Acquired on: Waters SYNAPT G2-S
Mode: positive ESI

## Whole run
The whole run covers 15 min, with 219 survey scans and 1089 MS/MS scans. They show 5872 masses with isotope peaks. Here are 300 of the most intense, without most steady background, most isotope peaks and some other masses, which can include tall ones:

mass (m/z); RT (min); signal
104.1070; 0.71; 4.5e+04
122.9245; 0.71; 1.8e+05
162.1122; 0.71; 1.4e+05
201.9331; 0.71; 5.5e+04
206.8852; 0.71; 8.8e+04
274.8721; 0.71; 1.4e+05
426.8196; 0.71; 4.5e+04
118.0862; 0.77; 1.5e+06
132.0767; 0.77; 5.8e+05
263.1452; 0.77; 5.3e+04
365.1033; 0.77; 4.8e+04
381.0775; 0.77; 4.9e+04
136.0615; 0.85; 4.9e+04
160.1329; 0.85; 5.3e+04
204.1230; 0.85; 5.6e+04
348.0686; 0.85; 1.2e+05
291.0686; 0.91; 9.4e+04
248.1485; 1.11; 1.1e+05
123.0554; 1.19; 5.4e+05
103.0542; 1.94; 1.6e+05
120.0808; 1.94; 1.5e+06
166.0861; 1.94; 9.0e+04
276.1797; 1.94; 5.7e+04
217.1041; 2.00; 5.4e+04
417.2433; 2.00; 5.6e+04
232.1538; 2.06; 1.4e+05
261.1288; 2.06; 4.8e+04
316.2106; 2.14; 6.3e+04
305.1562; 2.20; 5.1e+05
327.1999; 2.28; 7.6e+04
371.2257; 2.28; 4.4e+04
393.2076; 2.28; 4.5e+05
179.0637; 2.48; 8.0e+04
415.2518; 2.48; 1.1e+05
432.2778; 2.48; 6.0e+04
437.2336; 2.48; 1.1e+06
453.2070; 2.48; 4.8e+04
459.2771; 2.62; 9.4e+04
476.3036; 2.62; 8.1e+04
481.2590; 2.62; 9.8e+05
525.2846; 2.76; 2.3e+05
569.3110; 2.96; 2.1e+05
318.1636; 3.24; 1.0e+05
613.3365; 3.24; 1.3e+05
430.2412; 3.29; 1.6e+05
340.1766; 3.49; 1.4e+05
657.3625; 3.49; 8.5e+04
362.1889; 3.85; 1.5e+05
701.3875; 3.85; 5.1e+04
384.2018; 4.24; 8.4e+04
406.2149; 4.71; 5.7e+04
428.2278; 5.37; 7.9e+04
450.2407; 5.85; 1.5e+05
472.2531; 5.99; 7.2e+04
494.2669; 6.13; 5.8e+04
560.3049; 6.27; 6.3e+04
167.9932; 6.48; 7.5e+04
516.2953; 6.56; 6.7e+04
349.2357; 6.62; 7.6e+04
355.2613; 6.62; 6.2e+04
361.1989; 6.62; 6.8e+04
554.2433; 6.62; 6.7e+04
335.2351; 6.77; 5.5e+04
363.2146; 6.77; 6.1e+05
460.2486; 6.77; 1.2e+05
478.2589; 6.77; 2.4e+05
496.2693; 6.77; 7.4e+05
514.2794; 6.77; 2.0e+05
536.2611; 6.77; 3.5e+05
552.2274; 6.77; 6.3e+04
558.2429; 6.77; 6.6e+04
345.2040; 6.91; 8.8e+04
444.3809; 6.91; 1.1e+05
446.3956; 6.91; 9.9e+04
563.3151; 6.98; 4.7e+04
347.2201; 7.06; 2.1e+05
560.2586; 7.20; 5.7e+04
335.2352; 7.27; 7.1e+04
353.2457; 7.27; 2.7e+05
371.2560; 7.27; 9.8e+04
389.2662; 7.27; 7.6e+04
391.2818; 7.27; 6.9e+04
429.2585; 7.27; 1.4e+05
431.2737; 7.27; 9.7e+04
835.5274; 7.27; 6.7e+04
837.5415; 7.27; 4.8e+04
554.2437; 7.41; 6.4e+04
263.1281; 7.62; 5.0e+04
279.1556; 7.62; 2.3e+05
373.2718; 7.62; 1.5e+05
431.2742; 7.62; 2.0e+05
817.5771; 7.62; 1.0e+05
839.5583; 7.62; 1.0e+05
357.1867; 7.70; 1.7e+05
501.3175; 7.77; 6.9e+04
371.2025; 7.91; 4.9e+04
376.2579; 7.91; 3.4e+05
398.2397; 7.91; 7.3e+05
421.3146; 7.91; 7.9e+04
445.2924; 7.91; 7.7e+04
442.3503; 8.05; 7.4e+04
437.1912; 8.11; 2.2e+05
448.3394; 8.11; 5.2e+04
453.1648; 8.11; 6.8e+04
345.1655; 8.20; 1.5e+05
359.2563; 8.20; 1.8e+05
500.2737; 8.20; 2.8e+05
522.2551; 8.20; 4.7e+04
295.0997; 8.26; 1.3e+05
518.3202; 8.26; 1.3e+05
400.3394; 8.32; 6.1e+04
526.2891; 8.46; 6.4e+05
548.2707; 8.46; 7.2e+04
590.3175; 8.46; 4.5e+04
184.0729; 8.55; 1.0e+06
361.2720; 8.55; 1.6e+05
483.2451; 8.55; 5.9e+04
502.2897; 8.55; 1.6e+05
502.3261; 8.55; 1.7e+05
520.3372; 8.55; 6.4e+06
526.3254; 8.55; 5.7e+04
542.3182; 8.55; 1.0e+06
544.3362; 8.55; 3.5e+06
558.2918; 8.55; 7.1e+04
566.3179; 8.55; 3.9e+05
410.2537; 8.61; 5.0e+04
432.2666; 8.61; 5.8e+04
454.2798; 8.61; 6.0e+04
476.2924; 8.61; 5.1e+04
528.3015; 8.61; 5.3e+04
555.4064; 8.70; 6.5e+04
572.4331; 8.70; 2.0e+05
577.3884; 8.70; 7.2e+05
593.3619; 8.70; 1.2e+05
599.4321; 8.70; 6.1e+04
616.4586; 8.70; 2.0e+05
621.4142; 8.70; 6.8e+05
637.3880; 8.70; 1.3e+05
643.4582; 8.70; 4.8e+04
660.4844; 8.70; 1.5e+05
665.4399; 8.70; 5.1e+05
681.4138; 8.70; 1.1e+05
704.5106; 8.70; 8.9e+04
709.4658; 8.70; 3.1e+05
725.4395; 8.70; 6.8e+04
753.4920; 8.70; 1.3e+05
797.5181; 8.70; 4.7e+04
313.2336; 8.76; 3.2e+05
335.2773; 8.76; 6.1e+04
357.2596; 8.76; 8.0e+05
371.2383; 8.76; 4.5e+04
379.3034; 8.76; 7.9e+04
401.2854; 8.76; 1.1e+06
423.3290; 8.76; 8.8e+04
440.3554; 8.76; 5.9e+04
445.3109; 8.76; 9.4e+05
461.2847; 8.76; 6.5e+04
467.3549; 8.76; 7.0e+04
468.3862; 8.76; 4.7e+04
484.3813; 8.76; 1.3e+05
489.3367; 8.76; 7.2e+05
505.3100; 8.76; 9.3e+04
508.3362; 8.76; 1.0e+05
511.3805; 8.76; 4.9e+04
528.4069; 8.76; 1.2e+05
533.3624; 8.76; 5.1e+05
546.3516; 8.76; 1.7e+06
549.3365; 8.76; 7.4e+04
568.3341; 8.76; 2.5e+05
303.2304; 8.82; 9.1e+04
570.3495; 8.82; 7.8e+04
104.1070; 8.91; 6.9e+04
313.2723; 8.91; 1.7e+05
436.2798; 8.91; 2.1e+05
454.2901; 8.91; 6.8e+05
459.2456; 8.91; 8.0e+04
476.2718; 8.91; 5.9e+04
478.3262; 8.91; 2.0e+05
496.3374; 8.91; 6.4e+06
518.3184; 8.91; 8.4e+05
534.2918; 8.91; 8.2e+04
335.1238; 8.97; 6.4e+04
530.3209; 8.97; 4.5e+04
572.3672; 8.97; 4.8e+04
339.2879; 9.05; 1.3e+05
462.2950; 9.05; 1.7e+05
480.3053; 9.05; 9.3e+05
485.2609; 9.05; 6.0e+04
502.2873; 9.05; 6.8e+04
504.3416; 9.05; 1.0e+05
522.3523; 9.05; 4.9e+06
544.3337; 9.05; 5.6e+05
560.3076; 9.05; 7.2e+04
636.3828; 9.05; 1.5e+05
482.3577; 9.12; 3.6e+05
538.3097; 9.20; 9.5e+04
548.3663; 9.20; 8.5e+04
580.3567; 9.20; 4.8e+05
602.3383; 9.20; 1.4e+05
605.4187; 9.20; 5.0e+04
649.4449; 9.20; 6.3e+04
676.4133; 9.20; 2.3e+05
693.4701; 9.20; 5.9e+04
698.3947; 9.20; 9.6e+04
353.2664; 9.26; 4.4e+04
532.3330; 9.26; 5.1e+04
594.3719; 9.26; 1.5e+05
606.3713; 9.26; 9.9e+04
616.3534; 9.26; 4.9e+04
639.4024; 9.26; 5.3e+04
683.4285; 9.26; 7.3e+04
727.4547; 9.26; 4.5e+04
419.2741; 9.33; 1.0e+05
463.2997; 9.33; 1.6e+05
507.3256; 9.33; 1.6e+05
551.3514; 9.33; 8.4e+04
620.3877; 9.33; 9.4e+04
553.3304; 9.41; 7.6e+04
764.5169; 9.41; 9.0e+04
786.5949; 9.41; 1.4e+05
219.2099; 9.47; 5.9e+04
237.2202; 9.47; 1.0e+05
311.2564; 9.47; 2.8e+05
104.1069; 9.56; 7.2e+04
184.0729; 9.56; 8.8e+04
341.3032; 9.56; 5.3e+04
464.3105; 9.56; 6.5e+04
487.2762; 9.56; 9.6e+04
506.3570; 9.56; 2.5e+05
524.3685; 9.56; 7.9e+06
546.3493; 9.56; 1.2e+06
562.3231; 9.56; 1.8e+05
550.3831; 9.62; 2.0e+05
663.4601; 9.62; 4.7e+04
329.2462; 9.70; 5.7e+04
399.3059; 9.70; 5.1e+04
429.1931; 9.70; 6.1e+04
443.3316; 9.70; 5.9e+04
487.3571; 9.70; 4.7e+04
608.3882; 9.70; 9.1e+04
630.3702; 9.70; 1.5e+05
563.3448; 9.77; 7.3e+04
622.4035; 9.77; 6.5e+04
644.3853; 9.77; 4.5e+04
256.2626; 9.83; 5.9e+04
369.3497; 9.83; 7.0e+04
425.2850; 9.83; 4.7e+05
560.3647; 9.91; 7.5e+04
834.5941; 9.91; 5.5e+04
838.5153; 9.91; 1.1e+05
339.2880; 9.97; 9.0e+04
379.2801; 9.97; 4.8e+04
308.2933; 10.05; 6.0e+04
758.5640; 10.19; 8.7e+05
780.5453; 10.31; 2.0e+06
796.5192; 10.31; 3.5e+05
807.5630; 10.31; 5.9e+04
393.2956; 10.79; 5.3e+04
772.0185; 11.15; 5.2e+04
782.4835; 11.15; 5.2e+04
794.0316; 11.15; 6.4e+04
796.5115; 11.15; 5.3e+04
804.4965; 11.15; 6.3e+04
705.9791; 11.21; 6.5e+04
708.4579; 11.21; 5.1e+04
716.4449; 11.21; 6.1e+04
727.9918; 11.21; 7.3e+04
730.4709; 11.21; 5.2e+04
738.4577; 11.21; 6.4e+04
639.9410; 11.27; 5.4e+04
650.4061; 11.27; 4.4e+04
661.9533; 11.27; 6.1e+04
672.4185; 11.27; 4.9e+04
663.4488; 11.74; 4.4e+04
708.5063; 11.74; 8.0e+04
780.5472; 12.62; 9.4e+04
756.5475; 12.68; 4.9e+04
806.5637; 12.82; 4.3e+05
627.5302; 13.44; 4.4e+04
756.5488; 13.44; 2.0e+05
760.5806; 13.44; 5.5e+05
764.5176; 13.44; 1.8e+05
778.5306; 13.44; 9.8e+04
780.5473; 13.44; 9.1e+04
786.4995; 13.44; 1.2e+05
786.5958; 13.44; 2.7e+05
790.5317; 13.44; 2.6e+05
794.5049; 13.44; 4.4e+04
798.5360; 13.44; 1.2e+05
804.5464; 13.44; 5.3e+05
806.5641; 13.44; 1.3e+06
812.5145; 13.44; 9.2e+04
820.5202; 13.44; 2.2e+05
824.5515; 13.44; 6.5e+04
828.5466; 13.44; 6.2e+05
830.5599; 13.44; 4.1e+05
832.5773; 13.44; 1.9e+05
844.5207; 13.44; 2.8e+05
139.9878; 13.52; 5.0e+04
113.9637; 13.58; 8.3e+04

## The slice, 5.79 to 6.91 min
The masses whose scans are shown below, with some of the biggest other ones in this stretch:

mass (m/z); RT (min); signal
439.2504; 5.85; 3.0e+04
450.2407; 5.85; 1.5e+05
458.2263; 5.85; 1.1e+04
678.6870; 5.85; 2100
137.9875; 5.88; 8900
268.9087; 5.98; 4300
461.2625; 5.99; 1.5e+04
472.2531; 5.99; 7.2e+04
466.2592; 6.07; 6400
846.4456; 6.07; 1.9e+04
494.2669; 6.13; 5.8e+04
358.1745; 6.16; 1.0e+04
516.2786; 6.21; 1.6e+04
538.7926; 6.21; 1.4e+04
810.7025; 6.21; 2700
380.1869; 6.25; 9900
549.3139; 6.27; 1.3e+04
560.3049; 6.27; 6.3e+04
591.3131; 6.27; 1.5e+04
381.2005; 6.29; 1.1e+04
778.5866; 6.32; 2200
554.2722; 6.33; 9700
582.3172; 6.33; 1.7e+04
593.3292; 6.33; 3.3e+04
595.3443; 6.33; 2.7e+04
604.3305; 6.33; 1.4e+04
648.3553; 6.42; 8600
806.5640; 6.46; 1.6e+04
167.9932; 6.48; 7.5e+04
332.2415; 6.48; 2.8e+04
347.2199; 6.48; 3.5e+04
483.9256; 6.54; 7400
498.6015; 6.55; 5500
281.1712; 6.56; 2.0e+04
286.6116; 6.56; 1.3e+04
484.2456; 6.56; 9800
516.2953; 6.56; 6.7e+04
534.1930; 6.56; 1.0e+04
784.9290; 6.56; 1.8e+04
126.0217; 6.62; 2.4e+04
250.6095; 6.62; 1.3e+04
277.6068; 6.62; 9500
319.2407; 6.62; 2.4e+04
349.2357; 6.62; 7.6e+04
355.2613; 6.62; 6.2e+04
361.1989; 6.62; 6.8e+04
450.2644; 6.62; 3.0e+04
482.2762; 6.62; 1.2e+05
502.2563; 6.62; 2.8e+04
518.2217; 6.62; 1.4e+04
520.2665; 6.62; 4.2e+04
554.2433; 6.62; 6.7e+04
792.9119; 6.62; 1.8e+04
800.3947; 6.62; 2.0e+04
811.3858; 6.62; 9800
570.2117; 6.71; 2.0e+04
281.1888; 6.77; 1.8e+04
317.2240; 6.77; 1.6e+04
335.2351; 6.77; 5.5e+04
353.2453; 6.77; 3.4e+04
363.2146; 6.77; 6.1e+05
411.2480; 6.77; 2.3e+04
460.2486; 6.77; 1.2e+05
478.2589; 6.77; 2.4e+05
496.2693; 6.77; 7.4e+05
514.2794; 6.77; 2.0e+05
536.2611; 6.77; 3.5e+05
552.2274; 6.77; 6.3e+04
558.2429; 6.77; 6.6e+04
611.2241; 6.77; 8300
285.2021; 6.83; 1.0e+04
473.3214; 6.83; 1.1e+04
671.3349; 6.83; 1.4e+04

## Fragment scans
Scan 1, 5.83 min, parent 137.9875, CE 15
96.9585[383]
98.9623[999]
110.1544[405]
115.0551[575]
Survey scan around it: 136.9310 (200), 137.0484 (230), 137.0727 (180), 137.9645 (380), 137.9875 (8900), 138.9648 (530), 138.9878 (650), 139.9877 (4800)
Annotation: Likely inorganic or metal-containing ion. This scan alone may not settle the call.

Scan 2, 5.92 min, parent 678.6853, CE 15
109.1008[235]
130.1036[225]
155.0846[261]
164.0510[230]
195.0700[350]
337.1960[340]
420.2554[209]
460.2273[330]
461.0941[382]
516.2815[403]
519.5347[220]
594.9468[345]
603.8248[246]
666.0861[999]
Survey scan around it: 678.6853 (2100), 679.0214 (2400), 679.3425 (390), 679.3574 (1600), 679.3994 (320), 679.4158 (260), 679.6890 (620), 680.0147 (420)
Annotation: No confident formula. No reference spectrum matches. The spectrum may be mixed.

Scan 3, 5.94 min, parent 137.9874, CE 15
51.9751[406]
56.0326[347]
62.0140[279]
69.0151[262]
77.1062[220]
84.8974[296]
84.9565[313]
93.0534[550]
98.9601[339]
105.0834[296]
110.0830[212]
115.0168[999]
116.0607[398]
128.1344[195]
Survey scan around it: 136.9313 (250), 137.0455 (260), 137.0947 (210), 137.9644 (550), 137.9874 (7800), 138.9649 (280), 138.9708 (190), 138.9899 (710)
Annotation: Likely inorganic or metal-containing ion. This scan alone may not settle the call.

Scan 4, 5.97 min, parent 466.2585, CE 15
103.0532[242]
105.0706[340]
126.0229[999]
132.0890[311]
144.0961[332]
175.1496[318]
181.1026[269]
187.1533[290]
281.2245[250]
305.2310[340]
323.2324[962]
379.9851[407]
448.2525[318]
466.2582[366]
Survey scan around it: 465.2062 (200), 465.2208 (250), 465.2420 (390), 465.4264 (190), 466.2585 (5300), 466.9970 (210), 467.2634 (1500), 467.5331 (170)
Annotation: Ion formula C25H40NO5S+; adduct and structure open. This scan alone may not settle the call.

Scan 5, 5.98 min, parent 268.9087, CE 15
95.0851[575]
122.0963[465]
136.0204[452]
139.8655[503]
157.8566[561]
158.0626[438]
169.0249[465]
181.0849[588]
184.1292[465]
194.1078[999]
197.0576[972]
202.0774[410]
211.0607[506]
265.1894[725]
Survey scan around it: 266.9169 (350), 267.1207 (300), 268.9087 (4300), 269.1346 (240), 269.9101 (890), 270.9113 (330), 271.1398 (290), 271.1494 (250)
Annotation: No confident formula. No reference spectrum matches.

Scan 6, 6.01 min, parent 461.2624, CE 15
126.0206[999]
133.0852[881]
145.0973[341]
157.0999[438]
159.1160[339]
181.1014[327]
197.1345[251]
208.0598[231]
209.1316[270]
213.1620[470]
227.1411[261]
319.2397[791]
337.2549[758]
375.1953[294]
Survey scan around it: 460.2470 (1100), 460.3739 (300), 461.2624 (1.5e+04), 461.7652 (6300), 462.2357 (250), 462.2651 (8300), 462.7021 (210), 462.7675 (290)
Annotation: No confident formula. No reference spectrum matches.

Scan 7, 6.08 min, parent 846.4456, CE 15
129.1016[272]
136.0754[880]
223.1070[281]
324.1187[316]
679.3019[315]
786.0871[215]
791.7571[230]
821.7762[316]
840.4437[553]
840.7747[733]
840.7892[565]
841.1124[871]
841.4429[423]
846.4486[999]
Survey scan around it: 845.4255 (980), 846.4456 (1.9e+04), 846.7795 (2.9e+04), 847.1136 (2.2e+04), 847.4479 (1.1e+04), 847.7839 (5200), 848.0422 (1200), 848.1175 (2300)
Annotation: No confident formula. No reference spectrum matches. The spectrum may be mixed.

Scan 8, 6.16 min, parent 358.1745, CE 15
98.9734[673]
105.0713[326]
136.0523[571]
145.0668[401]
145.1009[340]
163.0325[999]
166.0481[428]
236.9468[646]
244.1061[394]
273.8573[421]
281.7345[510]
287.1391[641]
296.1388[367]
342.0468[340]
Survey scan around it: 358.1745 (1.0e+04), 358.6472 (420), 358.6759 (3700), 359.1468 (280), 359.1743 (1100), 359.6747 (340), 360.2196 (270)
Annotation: No confident formula. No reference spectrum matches.

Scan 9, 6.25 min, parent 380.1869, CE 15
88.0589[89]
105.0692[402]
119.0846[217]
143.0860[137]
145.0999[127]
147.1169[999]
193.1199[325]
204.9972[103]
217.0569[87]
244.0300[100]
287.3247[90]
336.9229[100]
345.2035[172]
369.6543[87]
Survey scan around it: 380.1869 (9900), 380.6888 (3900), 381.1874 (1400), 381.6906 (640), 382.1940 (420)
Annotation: No confident formula. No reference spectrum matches.

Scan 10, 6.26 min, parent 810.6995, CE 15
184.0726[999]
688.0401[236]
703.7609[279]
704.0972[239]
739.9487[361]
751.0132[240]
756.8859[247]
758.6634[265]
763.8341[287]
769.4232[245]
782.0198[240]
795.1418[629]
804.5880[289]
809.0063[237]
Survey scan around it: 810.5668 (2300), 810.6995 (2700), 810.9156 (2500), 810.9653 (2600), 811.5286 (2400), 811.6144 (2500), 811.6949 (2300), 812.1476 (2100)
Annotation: No confident formula. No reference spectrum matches. The spectrum may be mixed.

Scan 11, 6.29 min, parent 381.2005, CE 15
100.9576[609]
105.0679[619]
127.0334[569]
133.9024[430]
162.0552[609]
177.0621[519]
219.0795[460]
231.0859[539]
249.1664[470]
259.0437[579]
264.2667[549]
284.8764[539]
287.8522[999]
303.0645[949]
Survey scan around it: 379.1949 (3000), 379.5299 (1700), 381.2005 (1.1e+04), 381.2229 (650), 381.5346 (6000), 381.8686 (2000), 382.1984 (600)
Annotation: No confident formula. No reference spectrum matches. The spectrum may be mixed.

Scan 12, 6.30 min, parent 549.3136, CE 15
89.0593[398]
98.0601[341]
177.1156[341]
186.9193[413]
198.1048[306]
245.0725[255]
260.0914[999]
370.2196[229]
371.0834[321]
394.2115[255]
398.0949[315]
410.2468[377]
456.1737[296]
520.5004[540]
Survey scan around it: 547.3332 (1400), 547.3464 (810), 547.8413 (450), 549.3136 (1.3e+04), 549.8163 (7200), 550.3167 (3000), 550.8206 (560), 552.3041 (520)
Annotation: No confident formula. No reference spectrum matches.

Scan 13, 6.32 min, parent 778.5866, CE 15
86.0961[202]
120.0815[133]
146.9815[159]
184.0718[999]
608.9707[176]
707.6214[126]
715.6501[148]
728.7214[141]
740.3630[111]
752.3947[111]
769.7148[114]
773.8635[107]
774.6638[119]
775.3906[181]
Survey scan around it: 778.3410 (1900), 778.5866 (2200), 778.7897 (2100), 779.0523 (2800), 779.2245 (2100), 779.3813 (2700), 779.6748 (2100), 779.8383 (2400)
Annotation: No confident formula. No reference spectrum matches. The spectrum may be mixed.

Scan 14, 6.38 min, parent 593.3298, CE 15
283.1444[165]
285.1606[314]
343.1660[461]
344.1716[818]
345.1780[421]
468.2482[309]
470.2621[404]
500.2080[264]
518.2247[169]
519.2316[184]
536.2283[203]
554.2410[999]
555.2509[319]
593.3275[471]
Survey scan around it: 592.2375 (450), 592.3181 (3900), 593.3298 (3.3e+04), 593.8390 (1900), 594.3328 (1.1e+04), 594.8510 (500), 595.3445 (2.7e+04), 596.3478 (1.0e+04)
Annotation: Ion C33H45N4O6+, likely [M+H]+ of C33H44N4O6; structure open.

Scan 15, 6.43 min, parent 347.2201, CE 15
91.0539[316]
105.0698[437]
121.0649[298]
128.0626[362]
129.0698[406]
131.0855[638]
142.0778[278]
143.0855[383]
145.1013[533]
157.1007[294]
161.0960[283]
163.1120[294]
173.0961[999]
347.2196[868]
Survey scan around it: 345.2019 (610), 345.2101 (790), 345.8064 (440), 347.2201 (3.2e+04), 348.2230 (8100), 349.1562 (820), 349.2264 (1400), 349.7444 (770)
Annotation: Ion C21H31O4+, likely [M+H]+ of C21H30O4; structure open. Class: Steroids and steroid derivatives.
Ranked candidates for C21H30O4 [M+H]+: CC(=O)C1(O)CCC2C3CC=C4CC(=O)CCC4(C)C3C(O)CC21C (0.18); CC(=O)C1(O)CCC2C3C(=O)C=C4CC(O)CCC4(C)C3CCC21C (0.06); CC(=O)C1CCC2C3C(=O)C=C4CC(O)CCC4(C)C3C(O)CC12C (0.05); something else (0.71)
Assigned peaks: 347.2196 C21H31O4+ precursor; 173.0961 C12H13O+; 163.1120 C11H15O+; 161.0960 C11H13O+; 157.1007 C12H13+; 145.1013 C11H13+; 143.0855 C11H11+; 142.0778 C11H10+•; 131.0855 C10H11+; 129.0698 C10H9+; 128.0626 C10H8+•; 121.0649 C8H9O+; 105.0698 C8H9+; 91.0539 C7H7+

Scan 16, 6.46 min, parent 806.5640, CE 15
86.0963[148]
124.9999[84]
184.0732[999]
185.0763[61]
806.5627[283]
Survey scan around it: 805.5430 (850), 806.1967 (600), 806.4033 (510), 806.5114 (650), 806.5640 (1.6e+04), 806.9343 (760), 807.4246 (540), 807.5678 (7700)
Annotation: Fragments are those of a phosphatidylcholine. Mass fits PC 38:6, C46H80NO8P, as [M+H]+.
Assigned peaks: 806.5627 C46H81NO8P+ precursor; 184.0732 C5H15NO4P+; 124.9999 C2H6O4P+; 86.0963 C5H12N+

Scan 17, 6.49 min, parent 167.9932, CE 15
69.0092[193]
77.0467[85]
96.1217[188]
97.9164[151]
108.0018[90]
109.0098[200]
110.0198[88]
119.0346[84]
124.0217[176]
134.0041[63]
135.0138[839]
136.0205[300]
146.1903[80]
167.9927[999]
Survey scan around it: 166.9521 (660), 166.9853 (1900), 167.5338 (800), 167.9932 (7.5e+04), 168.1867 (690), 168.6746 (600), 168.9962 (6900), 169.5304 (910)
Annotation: [M+H]+ of C7H5NS2; best candidate, uncertain: 2-Mercaptobenzothiazole, Sc1nc2ccccc2s1. Class: Benzothiazoles.
Ranked candidates for C7H5NS2 [M+H]+: 2-Mercaptobenzothiazole, Sc1nc2ccccc2s1 (0.58); something else (0.42)
Assigned peaks: 167.9927 C7H6NS2+ precursor; 136.0205 C7H6NS+ (S lost); 135.0138 C7H5NS+•; 124.0217 C6H6NS+ (CS lost); 109.0098 C6H5S+ (CHNS lost); 108.0018 C6H4S+•

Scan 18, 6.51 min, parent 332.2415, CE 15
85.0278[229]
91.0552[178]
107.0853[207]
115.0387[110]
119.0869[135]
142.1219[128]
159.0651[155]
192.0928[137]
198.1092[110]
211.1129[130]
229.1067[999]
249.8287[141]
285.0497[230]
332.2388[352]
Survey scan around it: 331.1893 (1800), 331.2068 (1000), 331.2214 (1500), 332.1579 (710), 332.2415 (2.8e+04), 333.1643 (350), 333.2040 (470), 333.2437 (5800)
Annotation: Ion formula probably C17H34NO5+. This spectrum alone may not be enough to confirm it. Some main peaks are unassigned, so the spectrum may be mixed.

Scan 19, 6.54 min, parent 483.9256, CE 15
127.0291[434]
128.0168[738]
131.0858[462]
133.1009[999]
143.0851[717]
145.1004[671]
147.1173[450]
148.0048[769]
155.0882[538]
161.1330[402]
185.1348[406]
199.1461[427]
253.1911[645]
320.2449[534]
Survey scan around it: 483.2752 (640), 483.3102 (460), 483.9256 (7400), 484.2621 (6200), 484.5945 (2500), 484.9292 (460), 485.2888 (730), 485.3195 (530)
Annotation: No confident formula. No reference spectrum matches. The spectrum may be mixed.

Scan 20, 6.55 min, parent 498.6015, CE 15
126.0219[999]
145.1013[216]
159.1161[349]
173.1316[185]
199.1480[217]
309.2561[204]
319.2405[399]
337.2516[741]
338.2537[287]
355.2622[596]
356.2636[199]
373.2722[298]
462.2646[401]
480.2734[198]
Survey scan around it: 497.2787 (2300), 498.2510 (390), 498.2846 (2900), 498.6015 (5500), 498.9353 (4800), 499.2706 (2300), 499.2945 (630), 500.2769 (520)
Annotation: No confident formula. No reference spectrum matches. The spectrum may be mixed.

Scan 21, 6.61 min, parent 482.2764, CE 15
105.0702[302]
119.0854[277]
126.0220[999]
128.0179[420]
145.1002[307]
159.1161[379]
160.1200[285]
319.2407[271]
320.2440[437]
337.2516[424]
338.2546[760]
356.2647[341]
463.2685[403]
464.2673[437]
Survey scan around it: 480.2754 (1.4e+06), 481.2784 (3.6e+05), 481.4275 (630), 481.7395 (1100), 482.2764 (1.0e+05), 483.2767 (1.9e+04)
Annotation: Precursor loses H2O to 464.2673. No confident formula. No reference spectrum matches.

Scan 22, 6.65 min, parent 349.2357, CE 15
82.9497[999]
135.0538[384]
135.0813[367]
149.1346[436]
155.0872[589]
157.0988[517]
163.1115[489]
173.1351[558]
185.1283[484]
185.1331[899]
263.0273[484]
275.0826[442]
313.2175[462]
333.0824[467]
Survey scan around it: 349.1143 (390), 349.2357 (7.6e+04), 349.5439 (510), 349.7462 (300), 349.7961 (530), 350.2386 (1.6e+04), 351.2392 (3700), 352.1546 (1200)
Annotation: Ion formula probably C21H33O4+. Some main peaks are unassigned, so the spectrum may be mixed.

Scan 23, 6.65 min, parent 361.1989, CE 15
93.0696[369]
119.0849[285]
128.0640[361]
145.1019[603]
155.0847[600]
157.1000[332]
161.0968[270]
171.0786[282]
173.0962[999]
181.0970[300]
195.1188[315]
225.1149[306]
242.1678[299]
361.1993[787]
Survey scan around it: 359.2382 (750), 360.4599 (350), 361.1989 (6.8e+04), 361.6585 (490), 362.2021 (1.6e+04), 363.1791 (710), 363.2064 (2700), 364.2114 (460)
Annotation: No confident formula. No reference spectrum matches.

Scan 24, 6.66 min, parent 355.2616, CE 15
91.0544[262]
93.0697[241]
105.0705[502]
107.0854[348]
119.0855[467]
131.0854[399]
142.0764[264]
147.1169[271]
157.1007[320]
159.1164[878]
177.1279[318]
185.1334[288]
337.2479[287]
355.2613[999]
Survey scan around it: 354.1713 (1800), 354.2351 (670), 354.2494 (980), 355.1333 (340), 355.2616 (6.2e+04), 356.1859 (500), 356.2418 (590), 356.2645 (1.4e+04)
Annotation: Ion formula C24H35O2+; adduct and structure open.
Assigned peaks: 355.2613 C24H35O2+ precursor; 177.1279 C12H17O+; 159.1164 C12H15+; 157.1007 C12H13+; 147.1169 C11H15+; 131.0854 C10H11+; 119.0855 C9H11+; 107.0854 C8H11+; 105.0705 C8H9+; 93.0697 C7H9+; 91.0544 C7H7+

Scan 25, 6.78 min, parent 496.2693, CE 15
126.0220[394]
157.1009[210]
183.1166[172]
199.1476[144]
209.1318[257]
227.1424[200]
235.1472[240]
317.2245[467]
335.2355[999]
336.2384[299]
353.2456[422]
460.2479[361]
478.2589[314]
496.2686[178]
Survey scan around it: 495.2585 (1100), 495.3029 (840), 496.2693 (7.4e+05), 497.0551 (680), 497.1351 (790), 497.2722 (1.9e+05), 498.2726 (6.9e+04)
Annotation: Ion formula C26H42NO6S+; adduct and structure open. Class: Steroids and steroid derivatives.
Assigned peaks: 496.2686 C26H42NO6S+ precursor; 353.2456 C24H33O2+; 335.2355 C24H31O+; 317.2245 C24H29+; 235.1472 C18H19+; 227.1424 C16H19O+; 209.1318 C16H17+; 199.1476 C15H19+; 183.1166 C14H15+; 157.1009 C12H13+; 126.0220 C2H8NO3S+

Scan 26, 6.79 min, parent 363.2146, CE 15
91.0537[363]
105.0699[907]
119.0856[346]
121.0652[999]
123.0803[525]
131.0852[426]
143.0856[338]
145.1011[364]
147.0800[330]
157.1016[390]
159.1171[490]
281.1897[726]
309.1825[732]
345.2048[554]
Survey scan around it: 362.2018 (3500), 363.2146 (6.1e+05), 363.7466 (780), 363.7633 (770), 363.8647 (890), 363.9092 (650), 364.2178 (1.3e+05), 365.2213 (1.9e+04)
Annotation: Ion C21H31O5+, likely [M+H]+ of C21H30O5; structure open. Class: Steroids and steroid derivatives.
Ranked candidates for C21H30O5 [M+H]+: Hydrocortisone, CC12CCC(=O)C=C1CCC1C2C(O)CC2(C)C1CCC2(O)C(=O)CO (0.13); 6-Hydroxycorticosterone, CC12CCC(=O)C=C1C(O)CC1C2C(O)CC2(C)C(C(=O)CO)CCC12 (0.07); CC12CCC(=O)C=C1CCC1C2C(O)CC2(C=O)C(C(O)CO)CCC12 (0.06); CC12CCC(=O)C=C1CCC1C2C(O)CC2(C)C(C(=O)C(O)O)CCC12 (0.05); something else (0.69)
Assigned peaks: 345.2048 C21H29O4+ (H2O lost); 281.1897 C20H25O+; 159.1171 C12H15+; 157.1016 C12H13+; 147.0800 C10H11O+; 145.1011 C11H13+; 143.0856 C11H11+; 131.0852 C10H11+; 123.0803 C8H11O+; 121.0652 C8H9O+; 119.0856 C9H11+; 105.0699 C8H9+; 91.0537 C7H7+

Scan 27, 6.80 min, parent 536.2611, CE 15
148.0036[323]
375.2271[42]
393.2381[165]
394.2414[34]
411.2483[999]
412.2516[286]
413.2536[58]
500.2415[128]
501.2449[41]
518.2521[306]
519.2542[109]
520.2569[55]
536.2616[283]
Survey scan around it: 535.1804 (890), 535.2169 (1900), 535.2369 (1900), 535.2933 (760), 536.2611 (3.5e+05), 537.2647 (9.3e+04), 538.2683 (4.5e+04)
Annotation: Level 2: C26H43NO7S | [M+Na]+ | CC(CCC(=O)NCCS(=O)(=O)O)C1CCC2C3C(O)CC4CC(=O)CCC4(C)C3CC(O)C12C.
Assigned peaks: 536.2616 C26H43NNaO7S+ precursor; 518.2521 C26H41NNaO6S+ (H2O lost); 411.2483 C24H36NaO4+

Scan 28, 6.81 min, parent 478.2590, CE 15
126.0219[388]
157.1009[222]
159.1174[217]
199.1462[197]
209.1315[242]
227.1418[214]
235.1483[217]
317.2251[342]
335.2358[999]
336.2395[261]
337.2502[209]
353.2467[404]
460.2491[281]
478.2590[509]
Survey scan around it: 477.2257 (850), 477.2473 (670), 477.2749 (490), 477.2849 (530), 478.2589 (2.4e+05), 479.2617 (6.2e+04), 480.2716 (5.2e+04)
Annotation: Comes out with scan 25, and together they fit one molecule, C26H41NO6S, as [M+H]+ there and [M+H-H2O]+ here. So this ion is probably C26H40NO5S+.
Assigned peaks: 478.2590 C26H40NO5S+ precursor; 460.2491 C26H38NO4S+ (H2O lost); 353.2467 C24H33O2+; 335.2358 C24H31O+; 317.2251 C24H29+; 235.1483 C18H19+; 227.1418 C16H19O+; 209.1315 C16H17+; 159.1174 C12H15+; 157.1009 C12H13+; 126.0219 C2H8NO3S+

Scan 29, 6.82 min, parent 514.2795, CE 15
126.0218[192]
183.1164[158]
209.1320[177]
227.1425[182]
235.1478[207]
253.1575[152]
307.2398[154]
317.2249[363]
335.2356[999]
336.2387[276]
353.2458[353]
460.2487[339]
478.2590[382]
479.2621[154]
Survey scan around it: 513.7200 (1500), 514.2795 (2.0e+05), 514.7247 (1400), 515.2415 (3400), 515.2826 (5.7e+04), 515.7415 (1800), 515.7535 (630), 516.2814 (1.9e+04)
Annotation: Elutes with scan 27, and together they fit one molecule, C26H43NO7S, as [M+Na]+ there and [M+H]+ here. Going by this scan only: [M+H]+ of C26H43NO7S; best candidate, uncertain: 7-oxo-taurodeoxycholate, CC(CCC(=O)NCCS(=O)(=O)O)C1CCC2C3C(=O)CC4CC(O)CCC4(C)C3CC(O)C12C. Class: Steroids and steroid derivatives.
Ranked candidates for C26H43NO7S [M+H]+: 7-oxo-taurodeoxycholate, CC(CCC(=O)NCCS(=O)(=O)O)C1CCC2C3C(=O)CC4CC(O)CCC4(C)C3CC(O)C12C (0.69); something else (0.31)
Assigned peaks: 478.2590 C26H40NO5S+ (2 H2O lost); 353.2458 C24H33O2+; 335.2356 C24H31O+; 317.2249 C24H29+; 253.1575 C18H21O+; 235.1478 C18H19+; 227.1425 C16H19O+; 209.1320 C16H17+; 183.1164 C14H15+; 126.0218 C2H8NO3S+

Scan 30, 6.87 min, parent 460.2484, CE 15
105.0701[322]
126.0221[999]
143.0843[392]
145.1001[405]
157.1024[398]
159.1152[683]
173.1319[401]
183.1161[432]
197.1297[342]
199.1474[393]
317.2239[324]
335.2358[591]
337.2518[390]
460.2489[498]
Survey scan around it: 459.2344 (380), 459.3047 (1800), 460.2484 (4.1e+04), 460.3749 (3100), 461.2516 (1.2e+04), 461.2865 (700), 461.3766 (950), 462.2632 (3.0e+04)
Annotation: Elutes with scan 25, and the two masses fit one molecule, C26H41NO6S, as [M+H]+ there and [M+H-2H2O]+ here. That would make the ion C26H38NO4S+.
Assigned peaks: 460.2489 C26H38NO4S+ precursor; 337.2518 C24H33O+; 335.2358 C24H31O+; 199.1474 C15H19+; 183.1161 C14H15+; 173.1319 C13H17+; 145.1001 C11H13+; 126.0221 C2H8NO3S+; 105.0701 C8H9+

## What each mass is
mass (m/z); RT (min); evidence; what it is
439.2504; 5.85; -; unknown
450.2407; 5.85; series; probably a PEG-type polymer or detergent, one of a series with steps of C2H4O
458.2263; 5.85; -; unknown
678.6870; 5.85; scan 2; unknown
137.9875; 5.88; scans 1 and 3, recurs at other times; probably an inorganic or metal-containing ion (perhaps background, or a peak's tail)
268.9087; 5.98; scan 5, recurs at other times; unknown (perhaps background, or a peak's tail)
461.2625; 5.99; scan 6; unknown
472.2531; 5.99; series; probably a PEG-type polymer or detergent, one of a series with steps of C2H4O
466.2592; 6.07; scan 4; probably C25H40NO5S+
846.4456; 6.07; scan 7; unknown
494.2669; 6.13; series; probably a PEG-type polymer or detergent, one of a series with steps of C2H4O
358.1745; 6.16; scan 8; unknown
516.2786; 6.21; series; probably a PEG-type polymer or detergent, one of a series with steps of C2H4O
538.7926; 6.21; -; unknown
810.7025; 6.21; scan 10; unknown
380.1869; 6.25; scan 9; unknown
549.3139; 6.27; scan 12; unknown
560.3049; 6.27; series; probably a PEG-type polymer or detergent, one of a series with steps of C2H4O
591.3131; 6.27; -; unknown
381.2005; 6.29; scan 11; unknown
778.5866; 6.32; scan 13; unknown
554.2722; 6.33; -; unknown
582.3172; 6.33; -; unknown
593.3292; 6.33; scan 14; probably C33H44N4O6 [M+H]+
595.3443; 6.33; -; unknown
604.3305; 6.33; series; probably a PEG-type polymer or detergent, one of a series with steps of C2H4O
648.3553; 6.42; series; probably a PEG-type polymer or detergent, one of a series with steps of C2H4O
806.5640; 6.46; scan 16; PC 38:6, C46H80NO8P [M+H]+
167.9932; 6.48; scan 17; tentatively 2-Mercaptobenzothiazole, C7H5NS2 [M+H]+, usually a lab contaminant
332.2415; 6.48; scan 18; tentatively C17H34NO5+ (the spectrum may be mixed)
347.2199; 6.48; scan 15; probably C21H30O4 [M+H]+
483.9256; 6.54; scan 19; unknown
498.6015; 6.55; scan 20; unknown
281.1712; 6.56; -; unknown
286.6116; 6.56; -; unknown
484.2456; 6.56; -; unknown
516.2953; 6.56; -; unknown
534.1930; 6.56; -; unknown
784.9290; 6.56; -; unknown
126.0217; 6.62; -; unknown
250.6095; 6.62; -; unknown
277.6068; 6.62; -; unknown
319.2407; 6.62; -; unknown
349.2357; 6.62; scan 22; tentatively C21H33O4+ (the spectrum may be mixed)
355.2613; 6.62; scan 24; C24H35O2+
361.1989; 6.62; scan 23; unknown
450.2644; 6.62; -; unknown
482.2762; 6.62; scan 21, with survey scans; probably an isotope peak of 480.2750
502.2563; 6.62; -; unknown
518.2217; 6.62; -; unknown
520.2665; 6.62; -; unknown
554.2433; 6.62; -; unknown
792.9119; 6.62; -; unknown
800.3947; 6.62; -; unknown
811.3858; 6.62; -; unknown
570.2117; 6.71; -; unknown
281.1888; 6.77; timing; probably an in-source fragment of the molecule that gives 363.2146 (C21H30O5)
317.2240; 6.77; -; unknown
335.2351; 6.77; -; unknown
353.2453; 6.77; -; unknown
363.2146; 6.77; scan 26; probably C21H30O5 [M+H]+
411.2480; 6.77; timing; probably an in-source fragment of the molecule that gives 536.2611 (C26H43NO7S)
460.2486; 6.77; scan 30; probably C26H38NO4S+
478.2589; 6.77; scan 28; C26H40NO5S+
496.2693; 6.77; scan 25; C26H42NO6S+
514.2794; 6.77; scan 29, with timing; tentatively 7-oxo-taurodeoxycholate, C26H43NO7S [M+H]+, though it may just be [M+H]+ of the molecule that gives 536.2611 (C26H43NO7S)
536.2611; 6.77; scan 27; putatively CC(CCC(=O)NCCS(=O)(=O)O)C1CCC2C3C(O)CC4CC(=O)CCC4(C)C3CC(O)C12C, C26H43NO7S [M+Na]+
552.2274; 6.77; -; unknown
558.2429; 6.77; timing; probably [M+2Na-H]+ of the molecule that gives 536.2611 (C26H43NO7S)
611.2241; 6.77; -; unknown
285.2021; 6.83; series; probably a PEG-type polymer or detergent, one of a series with steps of C2H4O
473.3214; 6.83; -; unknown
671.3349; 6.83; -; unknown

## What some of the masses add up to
- At 6.77 min, 3 masses probably come from one molecule, putatively CC(CCC(=O)NCCS(=O)(=O)O)C1CCC2C3C(O)CC4CC(=O)CCC4(C)C3CC(O)C12C (C26H43NO7S): 536.2611 [M+Na]+, 558.2429 [M+2Na-H]+ and 411.2480 fragment.
- At 6.77 min, 2 masses probably come from one molecule, C21H30O5: 363.2146 [M+H]+ and 281.1888 fragment.